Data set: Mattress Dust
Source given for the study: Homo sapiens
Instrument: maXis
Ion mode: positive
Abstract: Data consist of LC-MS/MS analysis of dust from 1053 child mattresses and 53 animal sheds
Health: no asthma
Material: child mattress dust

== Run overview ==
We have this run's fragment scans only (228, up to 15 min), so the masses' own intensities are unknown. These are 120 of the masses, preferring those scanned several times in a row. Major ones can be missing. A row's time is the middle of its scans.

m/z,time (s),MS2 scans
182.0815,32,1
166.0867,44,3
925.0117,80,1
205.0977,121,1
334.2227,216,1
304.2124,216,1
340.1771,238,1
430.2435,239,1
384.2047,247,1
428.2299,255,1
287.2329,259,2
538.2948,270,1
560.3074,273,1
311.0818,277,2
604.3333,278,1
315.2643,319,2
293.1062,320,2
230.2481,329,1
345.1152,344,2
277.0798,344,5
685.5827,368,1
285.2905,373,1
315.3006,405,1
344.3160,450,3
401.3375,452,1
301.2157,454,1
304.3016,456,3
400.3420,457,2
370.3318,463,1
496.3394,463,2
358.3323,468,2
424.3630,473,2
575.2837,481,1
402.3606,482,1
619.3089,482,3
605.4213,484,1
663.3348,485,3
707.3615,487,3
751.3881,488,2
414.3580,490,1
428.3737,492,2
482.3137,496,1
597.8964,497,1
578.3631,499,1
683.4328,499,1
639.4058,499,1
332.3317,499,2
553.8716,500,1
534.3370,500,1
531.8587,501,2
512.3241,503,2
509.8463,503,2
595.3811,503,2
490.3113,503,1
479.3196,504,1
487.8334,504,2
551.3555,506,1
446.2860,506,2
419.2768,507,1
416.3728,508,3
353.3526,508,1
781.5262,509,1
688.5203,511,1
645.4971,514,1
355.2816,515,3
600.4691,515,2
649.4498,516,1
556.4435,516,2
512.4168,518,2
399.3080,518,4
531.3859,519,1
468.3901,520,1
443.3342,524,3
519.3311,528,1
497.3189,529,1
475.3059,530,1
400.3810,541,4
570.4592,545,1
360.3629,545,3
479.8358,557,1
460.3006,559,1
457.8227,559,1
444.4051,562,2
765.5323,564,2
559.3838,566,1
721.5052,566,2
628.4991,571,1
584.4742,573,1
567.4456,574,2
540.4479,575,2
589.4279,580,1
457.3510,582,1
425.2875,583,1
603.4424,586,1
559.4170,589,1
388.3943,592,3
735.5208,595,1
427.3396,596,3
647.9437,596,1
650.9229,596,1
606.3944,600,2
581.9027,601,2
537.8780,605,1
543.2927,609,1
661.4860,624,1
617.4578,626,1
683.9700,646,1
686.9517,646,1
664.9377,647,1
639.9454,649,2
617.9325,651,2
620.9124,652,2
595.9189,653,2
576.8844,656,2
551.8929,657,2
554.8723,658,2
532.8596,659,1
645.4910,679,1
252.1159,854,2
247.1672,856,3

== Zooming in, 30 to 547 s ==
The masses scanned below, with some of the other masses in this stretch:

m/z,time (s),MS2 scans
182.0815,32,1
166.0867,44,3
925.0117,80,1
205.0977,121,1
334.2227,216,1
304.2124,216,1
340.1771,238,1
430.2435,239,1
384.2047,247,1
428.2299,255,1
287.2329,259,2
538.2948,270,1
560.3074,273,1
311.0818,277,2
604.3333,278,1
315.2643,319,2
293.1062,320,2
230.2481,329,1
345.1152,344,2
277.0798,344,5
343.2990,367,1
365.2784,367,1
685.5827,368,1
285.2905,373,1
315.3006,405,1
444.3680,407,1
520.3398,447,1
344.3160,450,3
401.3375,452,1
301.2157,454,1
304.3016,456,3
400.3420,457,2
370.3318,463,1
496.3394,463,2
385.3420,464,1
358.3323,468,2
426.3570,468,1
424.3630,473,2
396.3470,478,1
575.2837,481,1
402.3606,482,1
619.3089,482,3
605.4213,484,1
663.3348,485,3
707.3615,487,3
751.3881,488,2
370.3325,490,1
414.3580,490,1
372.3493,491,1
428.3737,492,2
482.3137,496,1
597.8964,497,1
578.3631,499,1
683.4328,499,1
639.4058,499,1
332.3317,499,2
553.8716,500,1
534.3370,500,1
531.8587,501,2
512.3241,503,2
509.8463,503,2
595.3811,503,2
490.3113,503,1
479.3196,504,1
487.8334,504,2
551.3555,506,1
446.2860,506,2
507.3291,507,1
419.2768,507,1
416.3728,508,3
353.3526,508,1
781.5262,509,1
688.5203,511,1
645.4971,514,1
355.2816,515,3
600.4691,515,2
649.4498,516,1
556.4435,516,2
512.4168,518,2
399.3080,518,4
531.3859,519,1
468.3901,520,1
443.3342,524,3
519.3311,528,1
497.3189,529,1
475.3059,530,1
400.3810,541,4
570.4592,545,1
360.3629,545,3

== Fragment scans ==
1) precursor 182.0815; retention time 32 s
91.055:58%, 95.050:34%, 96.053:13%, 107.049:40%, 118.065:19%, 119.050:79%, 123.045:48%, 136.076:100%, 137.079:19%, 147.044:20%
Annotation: [M+H]+ of Tyrosine (C9H11NO3); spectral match. NC(Cc1ccc(O)cc1)C(=O)O Ambiguous: 3-Hydroxyphenylalanine (NC(Cc1cccc(O)c1)C(=O)O) fits too. Compound class: Organic acids and derivatives / Carboxylic acids and derivatives.
Fragment ions: 91.055: C7H7+ (loss of C2H5NO3); 95.050: C6H7O+ (loss of C3H5NO2); 107.049: C7H7O+ (loss of C2H5NO2); 118.065: C8H8N+ (loss of CH2O2 + H2O); 119.050: C8H7O+ (loss of CH5NO2); 123.045: C7H7O2+ (loss of C2H5NO); 136.076: C8H10NO+ (loss of CH2O2); 147.044: C9H7O2+ (loss of H2O + NH3)

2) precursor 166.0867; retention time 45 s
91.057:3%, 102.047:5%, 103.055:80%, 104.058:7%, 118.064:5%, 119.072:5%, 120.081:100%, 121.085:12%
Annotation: Best structure, with high confidence: Phenylalanine, NC(Cc1ccccc1)C(=O)O (C9H11NO2, [M+H]+). (p = 0.92). Class: Carboxylic acids and derivatives.
Chance of each structure for C9H11NO2 [M+H]+: Phenylalanine, NC(Cc1ccccc1)C(=O)O (92%); other (8%)
Fragment ions: 103.055: C8H7+ (loss of CH5NO2); 118.064: C8H8N+ (loss of CH4O2); 120.081: C8H10N+ phenylalanine immonium

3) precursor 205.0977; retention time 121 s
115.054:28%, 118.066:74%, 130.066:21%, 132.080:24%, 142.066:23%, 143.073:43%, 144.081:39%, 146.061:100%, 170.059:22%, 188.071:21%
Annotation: Tryptophan, C11H12N2O2, [M+H]+, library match (level 2). SMILES NC(Cc1c[nH]c2ccccc12)C(=O)O. Compound class: Indoles and derivatives.
Fragment ions: 115.054: C9H7+ (loss of C2H6N2O2); 118.066: C8H8N+ (piece *c1c[nH]c2ccccc12); 130.066: C9H8N+ indolylmethyl (quinolinium); 132.080: C9H10N+ (piece *Cc1c[nH]c2ccccc12); 142.066: C10H8N+ (loss of CH5NO2); 144.081: C10H10N+ (loss of CH3NO2); 146.061: C9H8NO+ (loss of C2H5NO); 170.059: C11H8NO+ (loss of H2O + NH3); 188.071: C11H10NO2+ (loss of NH3)

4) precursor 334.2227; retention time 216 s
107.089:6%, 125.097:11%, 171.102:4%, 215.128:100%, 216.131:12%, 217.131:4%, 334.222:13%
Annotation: Ranked ion formulas (unconfirmed): C16H32NO6+ 0.39. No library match.

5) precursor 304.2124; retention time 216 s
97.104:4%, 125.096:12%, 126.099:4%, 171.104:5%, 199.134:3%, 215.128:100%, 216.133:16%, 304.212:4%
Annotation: Ion C15H30NO5+, likely [M]+ of C15H30NO5; structure open. (p = 0.79).
Chance of each structure for C15H30NO5 [M]+: C[N+](C)(CCO)CCOC(=O)CCCCCCCC(=O)O (in silico) (18%); other (82%)
Fragment ions: 125.096: C8H13O+; 215.128: C11H19O4+ (loss of C4H11NO); 304.212: C15H30NO5+ precursor

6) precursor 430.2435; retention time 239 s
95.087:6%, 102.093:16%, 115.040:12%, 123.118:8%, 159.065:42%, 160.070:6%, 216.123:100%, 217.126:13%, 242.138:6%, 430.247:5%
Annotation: Likely COC(=O)CCC(=O)OCCN1C(C)(C)CC(OC(=O)CCC(=O)OC)CC1(C)C (C21H35NO8, [M+H]+). (p = 0.78). Class: Carboxylic acids and derivatives.
Chance of each structure for C21H35NO8 [M+H]+: COC(=O)CCC(=O)OCCN1C(C)(C)CC(OC(=O)CCC(=O)OC)CC1(C)C (78%); other (22%)
Fragment ions: 95.087: C7H11+; 102.093: C5H12NO+; 115.040: C5H7O3+ (piece *C(=O)CCC(=O)OC); 123.118: C9H15+; 159.065: C7H11O4+ (piece *CCOC(=O)CCC(=O)OC); 216.123: C10H18NO4+; 242.138: C12H20NO4+; 430.247: C21H36NO8+ precursor

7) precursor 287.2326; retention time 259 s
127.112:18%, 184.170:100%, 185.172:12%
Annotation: Likely carboxymethyl-dimethyl-[3-(octanoylamino)propyl]azanium, CCCCCCCC(=O)NCCC[N+](C)(C)CC(=O)[O-] (C15H30N2O3, [M+H]+). (p = 0.82).
Chance of each structure for C15H30N2O3 [M+H]+: carboxymethyl-dimethyl-[3-(octanoylamino)propyl]azanium, CCCCCCCC(=O)NCCC[N+](C)(C)CC(=O)[O-] (82%); other (18%)
Fragment ions: 127.112: C8H15O+ (piece *C(=O)CCCCCCC); 184.170: C11H22NO+ (piece *CCCNC(=O)CCCCCCC)

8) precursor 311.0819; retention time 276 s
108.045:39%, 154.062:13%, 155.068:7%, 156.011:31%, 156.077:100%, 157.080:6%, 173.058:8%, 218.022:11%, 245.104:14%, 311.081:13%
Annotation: Likely Sulfadimethoxine, COc1cc(NS(=O)(=O)c2ccc(N)cc2)nc(OC)n1 (C12H14N4O4S, [M+H]+). (p = 0.79). Class: Benzene and substituted derivatives.
Chance of each structure for C12H14N4O4S [M+H]+: Sulfadimethoxine, COc1cc(NS(=O)(=O)c2ccc(N)cc2)nc(OC)n1 (79%); sulphamoprine, COc1cc(OC)nc(NS(=O)(=O)c2ccc(N)cc2)n1 (9%); Sulfadoxine, COc1ncnc(NS(=O)(=O)c2ccc(N)cc2)c1OC (5%); other (7%)
Fragment ions: 108.045: C6H6NO+; 154.062: C6H8N3O2+ (piece *Nc1cc(OC)nc(OC)n1); 156.011: C6H6NO2S+ (piece *S(=O)(=O)c1ccc(N)cc1); 156.077: C6H10N3O2+ (piece *Nc1cc(OC)nc(OC)n1); 245.104: C12H13N4O2+ (loss of H2O2S); 311.081: C12H15N4O4S+ precursor

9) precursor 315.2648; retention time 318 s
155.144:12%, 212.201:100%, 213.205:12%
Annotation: [M+H]+ of C17H34N2O3; best candidate, uncertain: 2-[3-(decanoylamino)propyl-dimethylazaniumyl]acetate, CCCCCCCCCC(=O)NCCC[N+](C)(C)CC(=O)[O-]. (p = 0.54).
Chance of each structure for C17H34N2O3 [M+H]+: 2-[3-(decanoylamino)propyl-dimethylazaniumyl]acetate, CCCCCCCCCC(=O)NCCC[N+](C)(C)CC(=O)[O-] (54%); other (46%)
Fragment ions: 155.144: C10H19O+; 212.201: C13H26NO+

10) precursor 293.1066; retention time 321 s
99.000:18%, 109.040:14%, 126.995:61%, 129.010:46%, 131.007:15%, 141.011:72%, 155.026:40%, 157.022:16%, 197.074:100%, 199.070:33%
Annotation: C15H17ClN2O2, seen as [M+H]+. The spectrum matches Climbazole, CC(C)(C)C(=O)C(Oc1ccc(Cl)cc1)n1ccnc1 (MSI level 2). Belongs to Benzenoids > Phenol ethers.
Fragment ions: 126.995: C6H4ClO+ (piece *Oc1ccc(Cl)cc1); 129.010: C6H6ClO+ (piece *Oc1ccc(Cl)cc1); 141.011: C7H6ClO+; 155.026: C8H8ClO+; 197.074: C11H14ClO+ (loss of C4H4N2O)

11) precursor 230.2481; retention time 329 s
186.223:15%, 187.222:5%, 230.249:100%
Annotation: The ion is C14H32NO+. (p = 0.99).
Fragment ions: 186.223: C12H28N+ (loss of C2H4O); 230.249: C14H32NO+ precursor

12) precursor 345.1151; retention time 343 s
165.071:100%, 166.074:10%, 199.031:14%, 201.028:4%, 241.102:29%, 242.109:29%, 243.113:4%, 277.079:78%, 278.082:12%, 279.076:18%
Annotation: Likely clotrimazole, Clc1ccccc1C(c1ccccc1)(c1ccccc1)n1ccnc1 (C22H17ClN2, [M+H]+). (p = 0.85). Class: Triphenyl compounds.
Chance of each structure for C22H17ClN2 [M+H]+: clotrimazole, Clc1ccccc1C(c1ccccc1)(c1ccccc1)n1ccnc1 (85%); TRA, Clc1ccccc1C(c1ccccc1)(c1ccccc1)n1cccn1 (9%); other (6%)
Fragment ions: 165.071: C13H9+; 199.031: C13H8Cl+; 241.102: C19H13+; 277.079: C19H14Cl+ (piece *C(c1ccccc1)(c1ccccc1)c1ccccc1Cl)

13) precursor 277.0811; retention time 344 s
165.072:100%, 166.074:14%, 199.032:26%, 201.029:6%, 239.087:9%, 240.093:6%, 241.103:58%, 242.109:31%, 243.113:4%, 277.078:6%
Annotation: The ion is C19H14Cl+. (p = 1.00). Class: Triphenyl compounds.
Fragment ions: 199.032: C13H8Cl+ (loss of C6H6); 241.103: C19H13+ (loss of HCl); 277.078: C19H14Cl+ precursor

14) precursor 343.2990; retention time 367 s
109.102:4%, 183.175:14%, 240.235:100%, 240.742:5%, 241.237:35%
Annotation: The ion is C19H39N2O3+. Another ion of the same compound would help confirm this. Some main peaks are unassigned, so the spectrum may be mixed.

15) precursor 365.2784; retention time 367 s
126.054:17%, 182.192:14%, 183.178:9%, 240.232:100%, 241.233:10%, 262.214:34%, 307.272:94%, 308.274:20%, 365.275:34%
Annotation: [M+Na]+ of C19H38N2O3: Lauramidopropyl betaine, CCCCCCCCCCCC(=O)NCCC[N+](C)(C)CC(=O)[O-], or an isomer much like it. (p = 0.97). Class: Carboxylic acids and derivatives.
Fragment ions: 182.192: C12H24N+; 240.232: C15H30NO+; 365.275: C19H38N2NaO3+ precursor

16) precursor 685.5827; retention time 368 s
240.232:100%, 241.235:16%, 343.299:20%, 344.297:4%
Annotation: Elutes with scan 15, and together they fit one molecule, C19H38N2O3, as [M+Na]+ there and [2M+H]+ here. The ion is then C38H77N4O6+.
Fragment ions: 240.232: C15H30NO+; 344.297: C23H38NO+

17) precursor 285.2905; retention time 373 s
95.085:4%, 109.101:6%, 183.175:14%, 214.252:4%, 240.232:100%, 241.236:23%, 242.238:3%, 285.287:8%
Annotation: Likely N-[3-(Dimethylamino)propyl]dodecanamide, CCCCCCCCCCCC(=O)NCCCN(C)C or a close isomer (C17H36N2O, [M+H]+). (p = 0.90). Class: Fatty Acyls.
Fragment ions: 95.085: C7H11+; 109.101: C8H13+; 183.175: C12H23O+; 214.252: C14H32N+ (loss of C3H5NO); 240.232: C15H30NO+ (loss of C2H7N); 285.287: C17H37N2O+ precursor

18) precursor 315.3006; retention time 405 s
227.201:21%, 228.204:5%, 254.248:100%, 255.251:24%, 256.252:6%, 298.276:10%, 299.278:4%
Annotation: Ion C18H39N2O2+, likely [M+H]+ of C18H38N2O2; structure open. (p = 0.97).
Fragment ions: 227.201: C14H27O2+ (loss of C4H12N2); 254.248: C16H32NO+ (loss of C2H7NO); 298.276: C18H36NO2+ (loss of NH3)

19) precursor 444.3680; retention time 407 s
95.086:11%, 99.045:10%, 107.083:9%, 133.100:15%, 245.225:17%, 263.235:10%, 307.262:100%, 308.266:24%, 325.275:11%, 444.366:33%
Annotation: No formula scored well. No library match.

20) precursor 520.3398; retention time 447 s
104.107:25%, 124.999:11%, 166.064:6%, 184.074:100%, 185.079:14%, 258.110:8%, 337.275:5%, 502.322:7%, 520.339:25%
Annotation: Level 3: LPC 18:2 | C26H50NO7P | [M+H]+. The chain is known only by its carbons and double bonds.
Fragment ions: 104.107: C5H14NO+; 124.999: C2H6O4P+; 337.275: C21H37O3+; 520.339: C26H51NO7P+ precursor

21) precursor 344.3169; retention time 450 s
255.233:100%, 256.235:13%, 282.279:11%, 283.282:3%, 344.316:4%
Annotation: Ion formula probably C20H42NO3+. (p = 0.74).
Fragment ions: 255.233: C16H31O2+ (loss of C4H11NO); 282.279: C18H36NO+ (loss of C2H6O2); 344.316: C20H42NO3+ precursor

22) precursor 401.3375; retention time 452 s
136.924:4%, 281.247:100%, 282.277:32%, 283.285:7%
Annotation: Tentatively CCCCCCCCCCCCCCCC(=O)NCCN(CCO)CC(=O)O or a related isomer (C22H44N2O4, [M+H]+). (p = 0.60). Class: Carboxylic acids and derivatives.
Fragment ions: 281.247: C18H33O2+; 282.277: C18H36NO+

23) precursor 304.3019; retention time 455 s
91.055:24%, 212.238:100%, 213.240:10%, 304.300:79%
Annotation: [M]+ of C21H38N: Benzododecinium, CCCCCCCCCCCC[N+](C)(C)Cc1ccccc1, or an isomer much like it. (p = 0.97). Class: Benzene and substituted derivatives.
Fragment ions: 91.055: C7H7+; 212.238: C14H30N+ (loss of C7H8); 304.300: C21H38N+ precursor

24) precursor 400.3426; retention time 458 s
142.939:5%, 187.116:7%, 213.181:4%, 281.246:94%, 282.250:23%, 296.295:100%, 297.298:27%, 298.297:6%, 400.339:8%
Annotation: The ion is C23H46NO4+. (p = 0.98).
Fragment ions: 281.246: C18H33O2+; 296.295: C19H38NO+; 400.339: C23H46NO4+ precursor

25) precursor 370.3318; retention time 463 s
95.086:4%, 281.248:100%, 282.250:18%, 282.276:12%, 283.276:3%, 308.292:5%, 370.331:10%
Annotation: Ion C22H44NO3+, likely [M]+ of C22H44NO3; structure open. (p = 0.81).
Chance of each structure for C22H44NO3 [M]+: CCCCCCC=CCCCCCCCC(=O)OCC[N+](C)(C)CCO (in silico) (19%); other (81%)
Fragment ions: 281.248: C18H33O2+ (loss of C4H11NO); 282.276: C18H36NO+ (loss of C4H8O2); 308.292: C20H38NO+ (loss of C2H6O2); 370.331: C22H44NO3+ precursor

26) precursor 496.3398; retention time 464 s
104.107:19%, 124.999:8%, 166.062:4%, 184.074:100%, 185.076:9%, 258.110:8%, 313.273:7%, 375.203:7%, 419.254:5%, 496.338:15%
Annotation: lysophosphatidylcholine; LPC 16:0; C24H50NO7P; [M+H]+. Branching and the place of the chain on the backbone are not determined.
Fragment ions: 104.107: C5H14NO+; 124.999: C2H6O4P+; 313.273: C19H37O3+; 419.254: C21H40O6P+; 496.338: C24H51NO7P+ precursor

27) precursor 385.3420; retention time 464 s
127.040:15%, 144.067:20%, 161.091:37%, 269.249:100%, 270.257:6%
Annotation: Ranked ion formulas (unconfirmed): C22H45N2O3+ 0.70. If right, neutral C22H44N2O3, [M+H]+. Assuming C22H45N2O3+: assigned product ions: 269.249 C17H33O2+, 161.091 C6H13N2O3+, 127.040 C6H7O3+. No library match.

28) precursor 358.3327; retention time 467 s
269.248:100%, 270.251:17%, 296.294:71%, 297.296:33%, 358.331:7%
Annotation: The ion is C21H44NO3+. (p = 0.99). Class: Fatty Acyls.
Fragment ions: 269.248: C17H33O2+ (loss of C4H11NO); 296.294: C19H38NO+ (loss of C2H6O2); 358.331: C21H44NO3+ precursor

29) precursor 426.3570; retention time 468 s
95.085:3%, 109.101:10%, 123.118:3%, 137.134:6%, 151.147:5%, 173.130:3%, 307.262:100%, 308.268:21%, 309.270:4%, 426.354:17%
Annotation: Ranked ion formulas (unconfirmed): C25H48NO4+ 0.77. If right, neutral C25H47NO4, [M+H]+. Assuming C25H48NO4+: fragment formulas: 307.262 C20H35O2+, 151.147 C11H19+, 137.134 C10H17+, 109.101 C8H13+. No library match.

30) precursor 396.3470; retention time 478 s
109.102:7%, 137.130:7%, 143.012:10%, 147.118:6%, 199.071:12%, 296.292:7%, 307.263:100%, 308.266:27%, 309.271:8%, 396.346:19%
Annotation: Ion formula probably C24H46NO3+. (p = 0.63).
Chance of each structure for C24H46NO3 [M]+: CCCCCC=CCC=CCCCCCCCC(=O)OCC[N+](C)(C)CCO (in silico) (16%); other (84%)
Fragment ions: 109.102: C8H13+; 147.118: C11H15+; 296.292: C19H38NO+; 307.263: C20H35O2+ (loss of C4H11NO); 396.346: C24H46NO3+ precursor

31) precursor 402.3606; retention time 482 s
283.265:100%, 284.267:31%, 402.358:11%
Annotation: Ion formula probably C23H48NO4+. (p = 0.63).
Chance of each structure for C23H48NO4 [M]+: 2-hexadecanoyloxyethyl-bis(2-hydroxyethyl)-methylazanium, CCCCCCCCCCCCCCCC(=O)OCC[N+](C)(CCO)CCO (47%); other (53%)
Fragment ions: 283.265: C18H35O2+; 402.358: C23H48NO4+ precursor

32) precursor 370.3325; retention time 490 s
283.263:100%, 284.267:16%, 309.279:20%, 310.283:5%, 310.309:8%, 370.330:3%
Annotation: The ion is C22H44NO3+. (p = 0.99).
Fragment ions: 283.263: C18H35O2+ (loss of C4H9NO); 309.279: C20H37O2+ (loss of C2H7NO); 310.309: C20H40NO+ (loss of C2H4O2); 370.330: C22H44NO3+ precursor

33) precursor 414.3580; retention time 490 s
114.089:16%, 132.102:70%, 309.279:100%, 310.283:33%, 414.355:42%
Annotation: The ion is C24H48NO4+. (p = 1.00). Class: Fatty Acyls.
Fragment ions: 132.102: C6H14NO2+; 309.279: C20H37O2+; 414.355: C24H48NO4+ precursor

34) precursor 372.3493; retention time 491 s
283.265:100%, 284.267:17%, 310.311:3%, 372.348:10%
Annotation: Tentatively 2-hexadecanoyloxyethyl-(2-hydroxyethyl)-dimethylazanium, CCCCCCCCCCCCCCCC(=O)OCC[N+](C)(C)CCO or a related isomer (C22H46NO3, [M]+). (p = 0.63). Class: Organonitrogen compounds.
Fragment ions: 283.265: C18H35O2+ (loss of C4H11NO); 372.348: C22H46NO3+ precursor

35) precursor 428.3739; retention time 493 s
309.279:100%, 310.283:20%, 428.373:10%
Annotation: Tentatively CCCCCCCCC=CCCCCCCCC(=O)OCC[N+](C)(CCO)CCO or a related isomer (C25H50NO4, [M]+). (p = 0.59).
Fragment ions: 309.279: C20H37O2+; 428.373: C25H50NO4+ precursor

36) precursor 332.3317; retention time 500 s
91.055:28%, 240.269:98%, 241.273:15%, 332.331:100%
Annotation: [M]+ of C23H42N: Benzyl-dimethyl-tetradecylammonium, CCCCCCCCCCCCCC[N+](C)(C)Cc1ccccc1, or an isomer much like it. (p = 0.97). Class: Benzene and substituted derivatives.
Fragment ions: 91.055: C7H7+; 240.269: C16H34N+ (loss of C7H8); 332.331: C23H42N+ precursor

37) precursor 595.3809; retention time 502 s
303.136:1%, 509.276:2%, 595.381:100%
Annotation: Ion formula probably C33H55O9+. This scan alone may not settle the call. (p = 0.82).
Fragment ions: 303.136: C21H19O2+; 509.276: C27H41O9+ (loss of C6H14); 595.381: C33H55O9+ precursor

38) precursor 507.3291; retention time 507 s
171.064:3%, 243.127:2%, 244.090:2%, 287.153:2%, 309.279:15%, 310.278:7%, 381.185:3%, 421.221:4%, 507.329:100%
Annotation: The ion is C29H47O7+. This scan alone may not settle the call. (p = 0.93).
Chance of each structure for C29H46O7 [M+H]+: CCCCCCCC(=O)OC1CCC2(C)OC2C(O)C2=C(C)C(=O)OC2(OC)CC(C)=CCCC1C (35%); other (65%)
Fragment ions: 171.064: C8H11O4+; 309.279: C20H37O2+; 421.221: C23H33O7+ (loss of C6H14); 507.329: C29H47O7+ precursor

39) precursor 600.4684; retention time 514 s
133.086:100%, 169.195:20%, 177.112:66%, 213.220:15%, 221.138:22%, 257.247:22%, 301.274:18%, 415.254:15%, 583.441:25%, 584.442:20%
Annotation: The ion is C30H66NO10+. (p = 1.00). Class: Organooxygen compounds.
Fragment ions: 133.086: C6H13O3+; 169.195: C12H25+; 213.220: C14H29O+; 221.138: C10H21O5+; 257.247: C16H33O2+; 301.274: C18H37O3+; 415.254: C18H39O10+; 583.441: C30H63O10+ (loss of NH3); 584.442: C29H62NO10+ (loss of CH4)

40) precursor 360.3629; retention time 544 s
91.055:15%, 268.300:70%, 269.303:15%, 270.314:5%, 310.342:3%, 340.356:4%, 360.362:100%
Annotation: [M]+ of C25H46N: Cetalkonium, CCCCCCCCCCCCCCCC[N+](C)(C)Cc1ccccc1, or an isomer much like it. (p = 0.97). Class: Benzene and substituted derivatives.
Fragment ions: 91.055: C7H7+; 268.300: C18H38N+ (loss of C7H8); 270.314: C18H40N+ (loss of C7H6); 360.362: C25H46N+ precursor

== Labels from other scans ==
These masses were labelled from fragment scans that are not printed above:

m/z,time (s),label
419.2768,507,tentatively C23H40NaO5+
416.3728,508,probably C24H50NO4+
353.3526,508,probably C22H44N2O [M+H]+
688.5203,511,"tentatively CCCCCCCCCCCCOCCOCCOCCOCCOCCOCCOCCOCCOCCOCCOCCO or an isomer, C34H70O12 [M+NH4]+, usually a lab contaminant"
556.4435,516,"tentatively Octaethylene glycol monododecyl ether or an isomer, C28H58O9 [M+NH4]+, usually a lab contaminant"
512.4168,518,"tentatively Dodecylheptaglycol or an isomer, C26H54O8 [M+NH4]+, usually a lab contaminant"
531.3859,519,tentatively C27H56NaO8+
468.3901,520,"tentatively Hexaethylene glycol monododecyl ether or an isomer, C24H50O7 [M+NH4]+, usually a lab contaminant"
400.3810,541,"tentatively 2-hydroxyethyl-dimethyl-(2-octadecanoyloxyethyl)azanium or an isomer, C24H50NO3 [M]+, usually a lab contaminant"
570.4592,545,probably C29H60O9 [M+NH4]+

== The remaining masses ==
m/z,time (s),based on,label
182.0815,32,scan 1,"putatively Tyrosine or an isomer, C9H11NO3 [M+H]+"
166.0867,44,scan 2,"Phenylalanine, C9H11NO2 [M+H]+"
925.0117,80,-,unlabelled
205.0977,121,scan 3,"putatively Tryptophan, C11H12N2O2 [M+H]+"
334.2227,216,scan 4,unlabelled
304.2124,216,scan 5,probably C15H30NO5 [M]+
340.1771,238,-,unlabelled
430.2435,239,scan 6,"likely COC(=O)CCC(=O)OCCN1C(C)(C)CC(OC(=O)CCC(=O)OC)CC1(C)C, C21H35NO8 [M+H]+, usually a lab contaminant"
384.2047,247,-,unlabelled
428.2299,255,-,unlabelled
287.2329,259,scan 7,"likely carboxymethyl-dimethyl-[3-(octanoylamino)propyl]azanium, C15H30N2O3 [M+H]+, usually a lab contaminant"
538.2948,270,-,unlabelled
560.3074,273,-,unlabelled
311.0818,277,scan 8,"likely Sulfadimethoxine, C12H14N4O4S [M+H]+, often an added standard"
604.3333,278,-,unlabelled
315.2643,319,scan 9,"tentatively 2-[3-(decanoylamino)propyl-dimethylazaniumyl]acetate, C17H34N2O3 [M+H]+, usually a lab contaminant"
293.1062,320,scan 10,"putatively Climbazole, C15H17ClN2O2 [M+H]+"
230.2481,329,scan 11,C14H32NO+
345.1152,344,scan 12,"likely clotrimazole, C22H17ClN2 [M+H]+"
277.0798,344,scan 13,C19H14Cl+
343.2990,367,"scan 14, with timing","probably [M+H]+ of the molecule that gives 365.2784 (Lauramidopropyl betaine or an isomer), usually a lab contaminant"
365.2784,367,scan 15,"Lauramidopropyl betaine or an isomer, C19H38N2O3 [M+Na]+, usually a lab contaminant"
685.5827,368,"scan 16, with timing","probably [2M+H]+ of the molecule that gives 365.2784 (Lauramidopropyl betaine or an isomer), usually a lab contaminant"
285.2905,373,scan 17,"likely N-[3-(Dimethylamino)propyl]dodecanamide or an isomer, C17H36N2O [M+H]+, usually a lab contaminant"
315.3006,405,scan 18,probably C18H38N2O2 [M+H]+
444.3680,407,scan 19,unlabelled
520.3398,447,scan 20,"LPC 18:2, C26H50NO7P [M+H]+"
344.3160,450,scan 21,tentatively C20H42NO3+
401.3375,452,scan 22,"tentatively CCCCCCCCCCCCCCCC(=O)NCCN(CCO)CC(=O)O or an isomer, C22H44N2O4 [M+H]+, usually a lab contaminant"
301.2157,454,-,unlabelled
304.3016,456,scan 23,"Benzododecinium or an isomer, C21H38N [M]+, usually a lab contaminant"
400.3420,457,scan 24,C23H46NO4+
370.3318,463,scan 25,probably C22H44NO3 [M]+
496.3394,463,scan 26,"LPC 16:0, C24H50NO7P [M+H]+"
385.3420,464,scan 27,unlabelled
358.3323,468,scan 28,C21H44NO3+
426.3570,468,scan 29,unlabelled
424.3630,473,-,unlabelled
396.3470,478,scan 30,tentatively C24H46NO3+
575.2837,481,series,"probably an ethoxylated polymer, in a series with steps of C2H4O"
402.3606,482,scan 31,tentatively C23H48NO4+
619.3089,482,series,"probably an ethoxylated polymer, in a series with steps of C2H4O"
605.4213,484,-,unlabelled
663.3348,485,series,"probably an ethoxylated polymer, in a series with steps of C2H4O"
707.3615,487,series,"probably an ethoxylated polymer, in a series with steps of C2H4O"
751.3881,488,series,"probably an ethoxylated polymer, in a series with steps of C2H4O"
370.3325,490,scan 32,C22H44NO3+
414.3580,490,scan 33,C24H48NO4+
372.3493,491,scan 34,"tentatively 2-hexadecanoyloxyethyl-(2-hydroxyethyl)-dimethylazanium or an isomer, C22H46NO3 [M]+"
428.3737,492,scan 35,"tentatively CCCCCCCCC=CCCCCCCCC(=O)OCC[N+](C)(CCO)CCO or an isomer, C25H50NO4 [M]+, usually a lab contaminant"
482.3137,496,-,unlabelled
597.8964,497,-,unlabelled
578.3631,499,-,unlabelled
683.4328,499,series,"probably an ethoxylated polymer, in a series with steps of C2H4O"
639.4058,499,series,"probably an ethoxylated polymer, in a series with steps of C2H4O"
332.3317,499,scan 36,"Benzyl-dimethyl-tetradecylammonium or an isomer, C23H42N [M]+, usually a lab contaminant"
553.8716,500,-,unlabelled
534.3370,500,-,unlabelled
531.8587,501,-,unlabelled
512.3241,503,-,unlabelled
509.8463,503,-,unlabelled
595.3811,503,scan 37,"tentatively C33H55O9+, in a PEG-type series, so probably a contaminant"
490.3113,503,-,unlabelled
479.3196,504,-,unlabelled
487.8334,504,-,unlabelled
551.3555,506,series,"probably an ethoxylated polymer, in a series with steps of C2H4O"
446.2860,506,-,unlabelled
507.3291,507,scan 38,"probably C29H47O7+, in a PEG-type series, so probably a contaminant"
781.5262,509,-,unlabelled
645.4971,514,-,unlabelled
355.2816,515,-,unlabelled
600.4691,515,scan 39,C30H66NO10+
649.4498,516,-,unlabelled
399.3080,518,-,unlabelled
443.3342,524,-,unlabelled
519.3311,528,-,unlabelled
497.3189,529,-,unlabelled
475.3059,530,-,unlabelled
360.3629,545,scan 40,"Cetalkonium or an isomer, C25H46N [M]+, usually a lab contaminant"

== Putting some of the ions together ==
- At 367 s, 3 masses probably come from one molecule, Lauramidopropyl betaine or an isomer (C19H38N2O3), usually a lab contaminant: 365.2784 [M+Na]+, 343.2990 [M+H]+ and 685.5827 [2M+H]+.